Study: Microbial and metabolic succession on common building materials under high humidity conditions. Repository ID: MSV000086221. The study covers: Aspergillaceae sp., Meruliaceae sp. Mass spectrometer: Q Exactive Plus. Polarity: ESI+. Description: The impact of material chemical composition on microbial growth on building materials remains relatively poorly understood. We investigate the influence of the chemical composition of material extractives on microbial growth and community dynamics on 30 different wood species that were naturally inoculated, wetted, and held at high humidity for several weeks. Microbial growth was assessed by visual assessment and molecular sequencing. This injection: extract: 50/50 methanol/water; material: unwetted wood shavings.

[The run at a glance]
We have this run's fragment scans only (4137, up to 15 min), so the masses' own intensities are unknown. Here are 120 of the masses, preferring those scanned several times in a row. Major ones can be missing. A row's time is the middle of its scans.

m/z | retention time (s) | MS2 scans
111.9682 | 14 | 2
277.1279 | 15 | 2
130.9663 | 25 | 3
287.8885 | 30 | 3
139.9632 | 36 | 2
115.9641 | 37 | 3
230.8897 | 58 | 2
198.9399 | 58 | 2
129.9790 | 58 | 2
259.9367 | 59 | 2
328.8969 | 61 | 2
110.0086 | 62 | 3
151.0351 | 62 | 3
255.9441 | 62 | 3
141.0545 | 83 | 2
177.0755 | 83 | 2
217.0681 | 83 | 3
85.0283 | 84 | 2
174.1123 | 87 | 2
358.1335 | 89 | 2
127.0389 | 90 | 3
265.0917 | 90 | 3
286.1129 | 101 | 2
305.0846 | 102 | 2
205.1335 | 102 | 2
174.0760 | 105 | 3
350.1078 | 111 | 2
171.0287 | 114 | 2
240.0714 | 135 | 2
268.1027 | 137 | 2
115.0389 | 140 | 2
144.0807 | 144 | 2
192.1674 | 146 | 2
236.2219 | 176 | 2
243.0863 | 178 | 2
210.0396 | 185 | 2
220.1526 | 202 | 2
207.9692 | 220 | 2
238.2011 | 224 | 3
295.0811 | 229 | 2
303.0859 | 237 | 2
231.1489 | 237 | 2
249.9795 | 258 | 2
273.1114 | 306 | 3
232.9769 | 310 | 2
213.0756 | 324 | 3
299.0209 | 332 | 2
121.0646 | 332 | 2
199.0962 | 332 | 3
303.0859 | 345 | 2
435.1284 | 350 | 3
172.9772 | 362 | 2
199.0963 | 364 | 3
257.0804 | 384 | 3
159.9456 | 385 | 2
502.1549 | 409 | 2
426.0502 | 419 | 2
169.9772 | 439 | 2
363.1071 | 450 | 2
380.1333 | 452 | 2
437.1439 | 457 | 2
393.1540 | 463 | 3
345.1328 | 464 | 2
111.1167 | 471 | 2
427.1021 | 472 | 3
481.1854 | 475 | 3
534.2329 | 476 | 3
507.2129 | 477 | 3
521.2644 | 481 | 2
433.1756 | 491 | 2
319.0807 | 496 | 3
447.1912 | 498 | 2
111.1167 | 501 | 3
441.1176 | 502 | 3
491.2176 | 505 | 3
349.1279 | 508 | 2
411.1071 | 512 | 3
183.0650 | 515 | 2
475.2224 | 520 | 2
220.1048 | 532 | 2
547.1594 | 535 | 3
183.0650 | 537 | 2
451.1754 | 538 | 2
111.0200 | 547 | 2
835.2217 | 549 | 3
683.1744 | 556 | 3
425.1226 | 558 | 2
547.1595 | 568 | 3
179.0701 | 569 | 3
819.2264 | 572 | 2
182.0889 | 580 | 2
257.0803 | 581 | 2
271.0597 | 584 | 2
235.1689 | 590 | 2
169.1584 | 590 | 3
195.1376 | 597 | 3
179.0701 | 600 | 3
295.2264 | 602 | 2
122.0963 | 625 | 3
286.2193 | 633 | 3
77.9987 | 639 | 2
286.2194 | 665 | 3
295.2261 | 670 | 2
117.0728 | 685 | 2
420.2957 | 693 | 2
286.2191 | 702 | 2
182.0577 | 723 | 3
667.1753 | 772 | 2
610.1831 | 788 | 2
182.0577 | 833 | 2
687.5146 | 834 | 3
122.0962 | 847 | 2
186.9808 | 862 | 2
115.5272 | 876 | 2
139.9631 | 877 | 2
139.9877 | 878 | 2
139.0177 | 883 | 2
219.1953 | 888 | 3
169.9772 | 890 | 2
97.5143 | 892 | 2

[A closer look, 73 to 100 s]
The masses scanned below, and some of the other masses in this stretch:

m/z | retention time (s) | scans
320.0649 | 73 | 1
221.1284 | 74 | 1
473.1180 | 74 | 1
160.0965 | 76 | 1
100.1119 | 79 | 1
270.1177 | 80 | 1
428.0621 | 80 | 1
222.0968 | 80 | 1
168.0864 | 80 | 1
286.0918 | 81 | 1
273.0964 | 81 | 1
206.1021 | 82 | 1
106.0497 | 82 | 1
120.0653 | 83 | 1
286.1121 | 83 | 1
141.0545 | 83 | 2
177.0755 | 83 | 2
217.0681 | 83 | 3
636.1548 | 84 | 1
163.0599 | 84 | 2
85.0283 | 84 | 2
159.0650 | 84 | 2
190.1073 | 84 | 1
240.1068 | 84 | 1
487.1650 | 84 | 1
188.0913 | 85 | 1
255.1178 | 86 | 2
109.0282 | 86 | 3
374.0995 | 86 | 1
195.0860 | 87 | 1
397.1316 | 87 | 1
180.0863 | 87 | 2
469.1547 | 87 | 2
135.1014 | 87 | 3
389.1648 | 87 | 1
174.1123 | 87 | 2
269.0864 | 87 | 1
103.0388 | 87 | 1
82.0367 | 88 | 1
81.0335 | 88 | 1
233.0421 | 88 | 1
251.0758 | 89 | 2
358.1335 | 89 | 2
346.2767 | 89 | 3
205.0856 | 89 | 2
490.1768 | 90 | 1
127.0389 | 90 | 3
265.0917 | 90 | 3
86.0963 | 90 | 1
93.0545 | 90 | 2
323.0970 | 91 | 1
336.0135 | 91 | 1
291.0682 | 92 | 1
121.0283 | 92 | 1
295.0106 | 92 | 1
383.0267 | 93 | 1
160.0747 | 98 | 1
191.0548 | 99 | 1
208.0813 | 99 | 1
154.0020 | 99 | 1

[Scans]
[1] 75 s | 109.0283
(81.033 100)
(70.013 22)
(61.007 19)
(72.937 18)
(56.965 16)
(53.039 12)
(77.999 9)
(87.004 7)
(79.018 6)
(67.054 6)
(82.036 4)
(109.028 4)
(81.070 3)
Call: The ion is C6H5O2+.
Peaks: 53.039 C4H5+ loss of C2O2 | 79.018 C5H3O+ loss of CH2O | 81.033 C5H5O+ loss of CO | 109.028 C6H5O2+ (precursor)
Structure candidates, most likely first: 1,4-benzoquinone, O=C1C=CC(=O)C=C1 as [M+H]+ 0.23 | 1,2-Benzoquinone, O=C1C=CC=CC1=O as [M+H]+ 0.18 | 5-Hydroxymethyl-2-furancarboxaldehyde, O=Cc1ccc(CO)o1 as [M+H-H2O]+ 0.10 | Pyrogallol, Oc1cccc(O)c1O as [M+H-H2O]+ 0.05 | Hydroxyquinol, Oc1ccc(O)c(O)c1 as [M+H-H2O]+ 0.03 | not listed 0.41

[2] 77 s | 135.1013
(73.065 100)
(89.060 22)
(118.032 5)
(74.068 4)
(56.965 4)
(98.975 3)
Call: [M+H]+ of C6H14O3, probably 2-(2-Ethoxyethoxy)ethanol, CCOCCOCCO. Likely class: Organooxygen compounds.
Peaks: 73.065 C4H9O+ (*CCOCC) | 89.060 C4H9O2+ loss of C2H6O
Structure candidates for C6H14O3 [M+H]+, most likely first: 2-(2-Ethoxyethoxy)ethanol, CCOCCOCCO 0.80 | not listed 0.20

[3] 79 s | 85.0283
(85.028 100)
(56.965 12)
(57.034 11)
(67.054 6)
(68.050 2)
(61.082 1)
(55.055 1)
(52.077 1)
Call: The ion is C4H5O2+. This scan alone may not settle the call.

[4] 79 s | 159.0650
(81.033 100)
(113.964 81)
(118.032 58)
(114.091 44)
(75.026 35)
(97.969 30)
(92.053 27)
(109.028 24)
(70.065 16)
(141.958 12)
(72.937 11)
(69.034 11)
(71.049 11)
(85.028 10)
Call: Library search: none. No confident formula. By mass alone: 85.028 C4H5O2+, 81.033 C5H5O+, 71.049 C4H7O+, 69.034 C4H5O+.

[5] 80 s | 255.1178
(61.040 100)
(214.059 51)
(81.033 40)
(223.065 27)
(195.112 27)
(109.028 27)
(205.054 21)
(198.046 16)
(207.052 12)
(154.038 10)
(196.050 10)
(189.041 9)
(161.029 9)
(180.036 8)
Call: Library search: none. No confident formula. By mass alone: 109.028 C6H5O2+, 81.033 C5H5O+.

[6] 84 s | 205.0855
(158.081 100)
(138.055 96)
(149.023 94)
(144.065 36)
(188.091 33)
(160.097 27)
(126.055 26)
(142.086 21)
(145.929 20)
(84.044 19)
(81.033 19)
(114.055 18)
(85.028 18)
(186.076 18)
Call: Best ion formula, uncertain: C12H13O3+. This scan alone may not settle the call. Some main peaks are unassigned, so the spectrum may be mixed.

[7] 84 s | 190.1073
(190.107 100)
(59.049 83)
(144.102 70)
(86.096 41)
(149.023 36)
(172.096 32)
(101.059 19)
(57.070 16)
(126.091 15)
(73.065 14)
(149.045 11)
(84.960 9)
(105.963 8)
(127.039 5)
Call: The ion is C8H16NO4+.
Peaks: 57.070 C4H9+ loss of C4H7NO4 | 59.049 C3H7O+ loss of C5H9NO3 | 73.065 C4H9O+ loss of C4H7NO3 | 86.096 C5H12N+ loss of C3H4O4 | 101.059 C5H9O2+ loss of C3H7NO2 | 126.091 C7H12NO+ loss of CH2O2 + H2O | 127.039 C6H7O3+ | 144.102 C7H14NO2+ loss of CH2O2 | 172.096 C8H14NO3+ loss of H2O | 190.107 C8H16NO4+ (precursor)

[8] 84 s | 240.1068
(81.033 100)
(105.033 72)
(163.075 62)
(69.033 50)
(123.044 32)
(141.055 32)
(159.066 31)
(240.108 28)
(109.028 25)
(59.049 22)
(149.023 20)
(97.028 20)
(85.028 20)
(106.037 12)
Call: Likely formula C8H14O7 ([M+NH4]+, ion C8H18NO7+).
Peaks: 59.049 C3H7O+ loss of C5H11NO6 | 69.033 C4H5O+ | 81.033 C5H5O+ | 85.028 C4H5O2+ | 97.028 C5H5O2+ | 105.033 C7H5O+ | 109.028 C6H5O2+ | 123.044 C7H7O2+ | 141.055 C7H9O3+ | 159.066 C7H11O4+ | 240.108 C8H18NO7+ (precursor)

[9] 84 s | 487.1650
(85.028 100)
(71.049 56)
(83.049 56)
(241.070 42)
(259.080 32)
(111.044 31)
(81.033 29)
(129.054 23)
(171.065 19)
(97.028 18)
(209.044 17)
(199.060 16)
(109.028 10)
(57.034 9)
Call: Likely formula C18H30O15 ([M+H]+, ion C18H31O15+). Likely class: Organooxygen compounds.
Peaks: 57.034 C3H5O+ | 71.049 C4H7O+ | 81.033 C5H5O+ | 83.049 C5H7O+ | 85.028 C4H5O2+ | 97.028 C5H5O2+ | 109.028 C6H5O2+ | 111.044 C6H7O2+ | 129.054 C6H9O3+ | 171.065 C8H11O4+ | 199.060 C9H11O5+ | 209.044 C10H9O5+ | 241.070 C11H13O6+ | 259.080 C11H15O7+

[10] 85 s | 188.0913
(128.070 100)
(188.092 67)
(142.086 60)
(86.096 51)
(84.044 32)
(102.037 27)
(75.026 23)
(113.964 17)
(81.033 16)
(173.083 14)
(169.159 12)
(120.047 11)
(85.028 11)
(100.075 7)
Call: Likely formula C8H13NO4 ([M+H]+, ion C8H14NO4+). Likely class: Carboxylic acids and derivatives.
Peaks: 81.033 C5H5O+ loss of C3H9NO3 | 84.044 C4H6NO+ loss of C4H8O3 | 85.028 C4H5O2+ loss of C4H9NO2 | 86.096 C5H12N+ loss of C3H2O4 | 100.075 C5H10NO+ loss of C3H4O3 | 128.070 C6H10NO2+ loss of C2H4O2 | 142.086 C7H12NO2+ loss of CH2O2 | 188.092 C8H14NO4+ (precursor)

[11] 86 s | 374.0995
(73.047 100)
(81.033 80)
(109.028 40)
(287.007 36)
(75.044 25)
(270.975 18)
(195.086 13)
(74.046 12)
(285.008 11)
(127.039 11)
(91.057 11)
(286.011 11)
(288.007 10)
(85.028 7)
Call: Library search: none. No confident formula. By mass alone: 127.039 C6H7O3+, 109.028 C6H5O2+, 85.028 C4H5O2+, 81.033 C5H5O+, 75.044 C3H7O2+.

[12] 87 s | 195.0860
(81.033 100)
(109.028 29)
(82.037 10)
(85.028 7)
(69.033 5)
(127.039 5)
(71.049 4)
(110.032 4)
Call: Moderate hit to Quebrachitol, COC1C(O)C(O)C(O)C(O)C1O; C7H14O6 as [M+H]+. The formula is firmer than the structure. Belongs to Organic oxygen compounds / Organooxygen compounds.
Peaks: 69.033 C4H5O+ | 71.049 C4H7O+ loss of C3H8O5 | 81.033 C5H5O+ | 85.028 C4H5O2+ | 109.028 C6H5O2+ | 127.039 C6H7O3+

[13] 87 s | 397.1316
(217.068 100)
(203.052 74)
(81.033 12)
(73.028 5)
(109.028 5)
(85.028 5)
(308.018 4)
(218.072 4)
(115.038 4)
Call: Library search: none. No confident formula. Neutral losses: C6H12O6 to 217.068. By mass alone: 109.028 C6H5O2+, 81.033 C5H5O+, 73.028 C3H5O2+.

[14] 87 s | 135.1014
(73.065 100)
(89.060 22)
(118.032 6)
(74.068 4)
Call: [M+H]+ of C6H14O3, probably 2-(2-Ethoxyethoxy)ethanol, CCOCCOCCO. Likely class: Organooxygen compounds.
Peaks: 73.065 C4H9O+ (*CCOCC) | 89.060 C4H9O2+ loss of C2H6O
Structure candidates for C6H14O3 [M+H]+, most likely first: 2-(2-Ethoxyethoxy)ethanol, CCOCCOCCO 0.80 | not listed 0.20

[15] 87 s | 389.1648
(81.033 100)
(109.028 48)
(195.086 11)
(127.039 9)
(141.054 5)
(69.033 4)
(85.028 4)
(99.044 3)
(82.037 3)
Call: The ion is C14H29O12+. Likely class: Organooxygen compounds.
Peaks: 69.033 C4H5O+ | 81.033 C5H5O+ | 109.028 C6H5O2+ | 127.039 C6H7O3+ | 141.054 C7H9O3+ | 195.086 C7H15O6+ loss of C7H14O6

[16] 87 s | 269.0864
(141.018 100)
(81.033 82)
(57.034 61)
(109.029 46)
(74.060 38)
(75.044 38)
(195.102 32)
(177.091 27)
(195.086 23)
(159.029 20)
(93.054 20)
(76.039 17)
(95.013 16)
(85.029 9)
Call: Likely formula C9H16O9 ([M+H]+, ion C9H17O9+).
Peaks: 57.034 C3H5O+ | 75.044 C3H7O2+ loss of C6H10O7 | 81.033 C5H5O+ | 85.029 C4H5O2+ loss of C5H12O7 | 93.054 C3H9O3+ loss of C6H8O6 | 95.013 C5H3O2+ | 109.029 C6H5O2+ | 141.018 C6H5O4+ | 159.029 C6H7O5+ | 195.086 C7H15O6+ loss of C2H2O3
Structure candidates for C9H16O9 [M+H]+, most likely first: O=C(O)C1OC(OCC(O)CO)C(O)C(O)C1O (in silico) 0.06 | O=C(O)C1OC(OC(CO)CO)C(O)C(O)C1O (in silico) 0.05 | not listed 0.89

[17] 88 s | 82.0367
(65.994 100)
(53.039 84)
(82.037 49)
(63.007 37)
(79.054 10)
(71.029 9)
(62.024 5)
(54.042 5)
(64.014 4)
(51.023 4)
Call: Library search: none. No confident formula.

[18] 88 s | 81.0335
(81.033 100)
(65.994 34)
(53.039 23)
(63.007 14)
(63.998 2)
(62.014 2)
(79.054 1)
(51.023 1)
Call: The ion is C5H5O+. Possibly formed in the source.

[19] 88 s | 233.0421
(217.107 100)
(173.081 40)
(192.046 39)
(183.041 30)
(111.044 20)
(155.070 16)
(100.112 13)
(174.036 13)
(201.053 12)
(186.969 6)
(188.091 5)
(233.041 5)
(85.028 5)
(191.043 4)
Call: The ion is C7H14KO6+. Another ion of the same compound would help confirm this. Some main peaks are unassigned, so the spectrum may be mixed.

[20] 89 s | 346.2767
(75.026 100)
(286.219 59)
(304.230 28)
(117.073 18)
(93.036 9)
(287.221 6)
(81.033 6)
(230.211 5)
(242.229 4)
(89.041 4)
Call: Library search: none. Ranked ion formulas (unconfirmed): C19H40NO2S+, score 0.90. If right, neutral C19H39NO2S, [M+H]+. Under C19H40NO2S+: fragments: 304.230 C16H34NO2S+, 286.219 C16H32NOS+, 230.211 C13H28NO2+, 117.073 C6H13S+, 93.036 C3H9OS+, 81.033 C5H5O+, 75.026 C3H7S+. Neutral losses: C3H6 to 304.230.

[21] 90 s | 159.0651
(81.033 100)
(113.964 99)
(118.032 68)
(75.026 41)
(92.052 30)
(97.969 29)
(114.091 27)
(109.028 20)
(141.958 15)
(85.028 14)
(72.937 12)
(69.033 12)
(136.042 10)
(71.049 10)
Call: Likely formula C7H10O4 ([M+H]+, ion C7H11O4+). Some main peaks are unassigned, so the spectrum may be mixed.

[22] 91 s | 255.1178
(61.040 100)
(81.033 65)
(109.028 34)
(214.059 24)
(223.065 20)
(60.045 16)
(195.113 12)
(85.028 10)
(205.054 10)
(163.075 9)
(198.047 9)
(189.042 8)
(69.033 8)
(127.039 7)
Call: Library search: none. Ranked ion formulas (unconfirmed): C8H19N2O7+, score 0.08. By mass alone: 109.028 C6H5O2+, 85.028 C4H5O2+, 81.033 C5H5O+, 69.033 C4H5O+, 60.045 C2H6NO+.

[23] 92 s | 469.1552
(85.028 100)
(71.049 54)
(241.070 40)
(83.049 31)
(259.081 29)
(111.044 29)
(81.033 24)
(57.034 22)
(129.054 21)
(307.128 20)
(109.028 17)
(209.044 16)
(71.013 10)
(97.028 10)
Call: Elutes with scan 9, and the two masses fit one molecule, C18H30O15, as [M+H]+ there and [M+H-H2O]+ here. The ion is then C18H29O14+.
Peaks: 57.034 C3H5O+ | 71.013 C3H3O2+ | 71.049 C4H7O+ | 81.033 C5H5O+ | 83.049 C5H7O+ | 85.028 C4H5O2+ | 97.028 C5H5O2+ | 109.028 C6H5O2+ | 111.044 C6H7O2+ | 129.054 C6H9O3+ | 209.044 C10H9O5+ | 241.070 C11H13O6+ | 259.081 C11H15O7+

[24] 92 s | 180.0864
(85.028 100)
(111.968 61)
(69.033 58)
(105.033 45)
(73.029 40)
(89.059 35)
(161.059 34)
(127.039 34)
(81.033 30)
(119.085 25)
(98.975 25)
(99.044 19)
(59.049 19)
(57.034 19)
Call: Likely formula C6H10O5 ([M+NH4]+, ion C6H14NO5+).
Peaks: 57.034 C3H5O+ loss of C3H9NO4 | 59.049 C3H7O+ loss of C3H7NO4 | 69.033 C4H5O+ | 73.029 C3H5O2+ loss of C3H9NO3 | 81.033 C5H5O+ | 85.028 C4H5O2+ | 89.059 C4H9O2+ loss of C2H5NO3 | 99.044 C5H7O2+ | 127.039 C6H7O3+ loss of 2 H2O + NH3
Structure candidates, most likely first: 1,6-anhydro-b-glucose, OC1C2COC(O2)C(O)C1O as [M+NH4]+ 0.46 | 3,6-anhydro-galactose, OC1OC2COC(C1O)C2O as [M+NH4]+ 0.11 | 2-amino-6-(hydroxymethyl)oxane-3,4,5-triol, NC1OC(CO)C(O)C(O)C1O as [M+H]+ 0.06 | not listed 0.37

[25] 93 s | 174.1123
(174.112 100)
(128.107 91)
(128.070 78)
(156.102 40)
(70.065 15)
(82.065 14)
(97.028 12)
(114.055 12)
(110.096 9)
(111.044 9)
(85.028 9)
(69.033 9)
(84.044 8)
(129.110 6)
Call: The ion is C8H16NO3+. Likely class: Carboxylic acids and derivatives.
Peaks: 69.033 C4H5O+ loss of C4H11NO2 | 70.065 C4H8N+ loss of C4H8O3 | 82.065 C5H8N+ loss of C3H8O3 | 84.044 C4H6NO+ loss of C4H10O2 | 85.028 C4H5O2+ loss of C4H11NO | 97.028 C5H5O2+ | 110.096 C7H12N+ loss of CH2O2 + H2O | 111.044 C6H7O2+ | 114.055 C5H8NO2+ loss of C3H8O | 128.070 C6H10NO2+ loss of C2H6O | 128.107 C7H14NO+ loss of CH2O2 | 156.102 C8H14NO2+ loss of H2O | 174.112 C8H16NO3+ (precursor)

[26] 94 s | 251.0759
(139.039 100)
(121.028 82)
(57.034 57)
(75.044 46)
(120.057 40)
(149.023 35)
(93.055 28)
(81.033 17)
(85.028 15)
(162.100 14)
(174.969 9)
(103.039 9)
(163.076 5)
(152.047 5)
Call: Best ion formula, uncertain: C9H15O8+.
Peaks: 57.034 C3H5O+ loss of C6H10O7 | 75.044 C3H7O2+ loss of C6H8O6 | 81.033 C5H5O+ loss of C4H10O7 | 85.028 C4H5O2+ loss of C5H10O6 | 93.055 C3H9O3+ loss of C6H6O5 | 103.039 C4H7O3+ loss of C5H8O5 | 120.057 C8H8O+• | 121.028 C7H5O2+ | 139.039 C7H7O3+ | 149.023 C8H5O3+

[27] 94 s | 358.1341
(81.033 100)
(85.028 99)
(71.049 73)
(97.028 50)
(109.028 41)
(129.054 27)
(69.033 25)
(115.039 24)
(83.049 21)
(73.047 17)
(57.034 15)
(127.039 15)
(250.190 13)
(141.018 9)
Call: Likely formula C12H20O11 ([M+NH4]+, ion C12H24NO11+).
Peaks: 57.034 C3H5O+ | 69.033 C4H5O+ | 71.049 C4H7O+ | 81.033 C5H5O+ | 83.049 C5H7O+ | 85.028 C4H5O2+ | 97.028 C5H5O2+ | 109.028 C6H5O2+ | 115.039 C5H7O3+ | 127.039 C6H7O3+ | 129.054 C6H9O3+ | 141.018 C6H5O4+

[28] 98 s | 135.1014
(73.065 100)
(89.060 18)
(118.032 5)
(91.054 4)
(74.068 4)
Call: [M+H]+ of C6H14O3, probably 2-(2-Ethoxyethoxy)ethanol, CCOCCOCCO. Likely class: Organooxygen compounds.
Peaks: 73.065 C4H9O+ (*CCOCC) | 89.060 C4H9O2+ loss of C2H6O
Structure candidates for C6H14O3 [M+H]+, most likely first: 2-(2-Ethoxyethoxy)ethanol, CCOCCOCCO 0.80 | not listed 0.20

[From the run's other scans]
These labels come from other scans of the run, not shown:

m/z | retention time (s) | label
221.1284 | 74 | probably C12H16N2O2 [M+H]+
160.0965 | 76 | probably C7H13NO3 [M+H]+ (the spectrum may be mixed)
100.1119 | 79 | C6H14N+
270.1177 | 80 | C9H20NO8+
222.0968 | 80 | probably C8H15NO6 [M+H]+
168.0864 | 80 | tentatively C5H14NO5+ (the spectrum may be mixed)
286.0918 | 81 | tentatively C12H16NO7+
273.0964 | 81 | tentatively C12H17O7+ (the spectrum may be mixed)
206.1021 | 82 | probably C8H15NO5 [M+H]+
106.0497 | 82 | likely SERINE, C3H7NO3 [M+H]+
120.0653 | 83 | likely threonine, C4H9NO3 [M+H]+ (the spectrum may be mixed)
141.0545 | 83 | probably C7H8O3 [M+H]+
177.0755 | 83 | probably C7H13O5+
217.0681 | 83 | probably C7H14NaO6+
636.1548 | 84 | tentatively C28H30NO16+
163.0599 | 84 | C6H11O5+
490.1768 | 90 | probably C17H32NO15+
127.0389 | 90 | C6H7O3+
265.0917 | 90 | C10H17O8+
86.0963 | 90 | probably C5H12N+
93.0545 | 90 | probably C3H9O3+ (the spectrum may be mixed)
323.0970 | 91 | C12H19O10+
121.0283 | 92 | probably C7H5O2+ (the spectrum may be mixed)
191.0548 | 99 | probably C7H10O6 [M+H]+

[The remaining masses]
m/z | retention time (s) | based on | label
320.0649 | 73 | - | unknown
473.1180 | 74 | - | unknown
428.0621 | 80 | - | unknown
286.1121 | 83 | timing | probably [M+NH4]+ of the molecule that gives 269.0864 (C9H16O9)
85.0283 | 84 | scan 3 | probably C4H5O2+
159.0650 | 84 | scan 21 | probably C7H10O4 [M+H]+ (the spectrum may be mixed)
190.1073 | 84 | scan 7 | C8H16NO4+
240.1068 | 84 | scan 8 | probably C8H14O7 [M+NH4]+
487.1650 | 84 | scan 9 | probably C18H30O15 [M+H]+
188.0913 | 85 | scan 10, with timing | probably [M+H-H2O]+ of the molecule that gives 206.1021 (C8H15NO5)
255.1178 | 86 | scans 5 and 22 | unknown
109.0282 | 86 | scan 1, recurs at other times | C6H5O2+ (perhaps background, or a peak's tail)
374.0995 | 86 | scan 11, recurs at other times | unknown (perhaps background, or a peak's tail)
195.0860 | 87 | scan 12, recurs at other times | tentatively Quebrachitol or an isomer, C7H14O6 [M+H]+ (perhaps background, or a peak's tail)
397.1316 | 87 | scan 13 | unknown
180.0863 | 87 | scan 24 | probably C6H10O5 [M+NH4]+
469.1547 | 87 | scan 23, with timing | probably [M+H-H2O]+ of the molecule that gives 487.1650 (C18H30O15)
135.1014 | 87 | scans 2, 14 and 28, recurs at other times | likely 2-(2-Ethoxyethoxy)ethanol, C6H14O3 [M+H]+, usually a lab contaminant (perhaps background, or a peak's tail)
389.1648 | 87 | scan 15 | C14H29O12+
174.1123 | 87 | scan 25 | C8H16NO3+
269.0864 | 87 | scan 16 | probably C9H16O9 [M+H]+
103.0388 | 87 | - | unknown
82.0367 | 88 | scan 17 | unknown
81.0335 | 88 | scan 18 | probably C5H5O+
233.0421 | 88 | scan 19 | probably C7H14KO6+ (the spectrum may be mixed)
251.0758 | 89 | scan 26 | tentatively C9H15O8+
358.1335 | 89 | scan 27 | probably C12H20O11 [M+NH4]+
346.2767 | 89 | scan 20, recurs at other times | unknown (perhaps background, or a peak's tail)
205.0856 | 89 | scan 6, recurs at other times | tentatively C12H13O3+ (the spectrum may be mixed) (perhaps background, or a peak's tail)
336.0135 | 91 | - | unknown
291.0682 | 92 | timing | probably [M+Na]+ of the molecule that gives 269.0864 (C9H16O9)
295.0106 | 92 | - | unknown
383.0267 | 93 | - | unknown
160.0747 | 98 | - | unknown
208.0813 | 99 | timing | probably [M+NH4]+ of the molecule that gives 191.0548 (C7H10O6)
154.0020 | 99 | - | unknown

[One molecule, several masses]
- At 82 s, 2 masses probably come from one molecule, C8H15NO5: 206.1021 [M+H]+ and 188.0913 [M+H-H2O]+.
- At 84 s, 2 masses probably come from one molecule, C18H30O15: 487.1650 [M+H]+ and 469.1547 [M+H-H2O]+.
- At 87 s, 3 masses probably come from one molecule, C9H16O9: 269.0864 [M+H]+, 291.0682 [M+Na]+ and 286.1121 [M+NH4]+.
- At 99 s, 2 masses probably come from one molecule, C7H10O6: 191.0548 [M+H]+ and 208.0813 [M+NH4]+.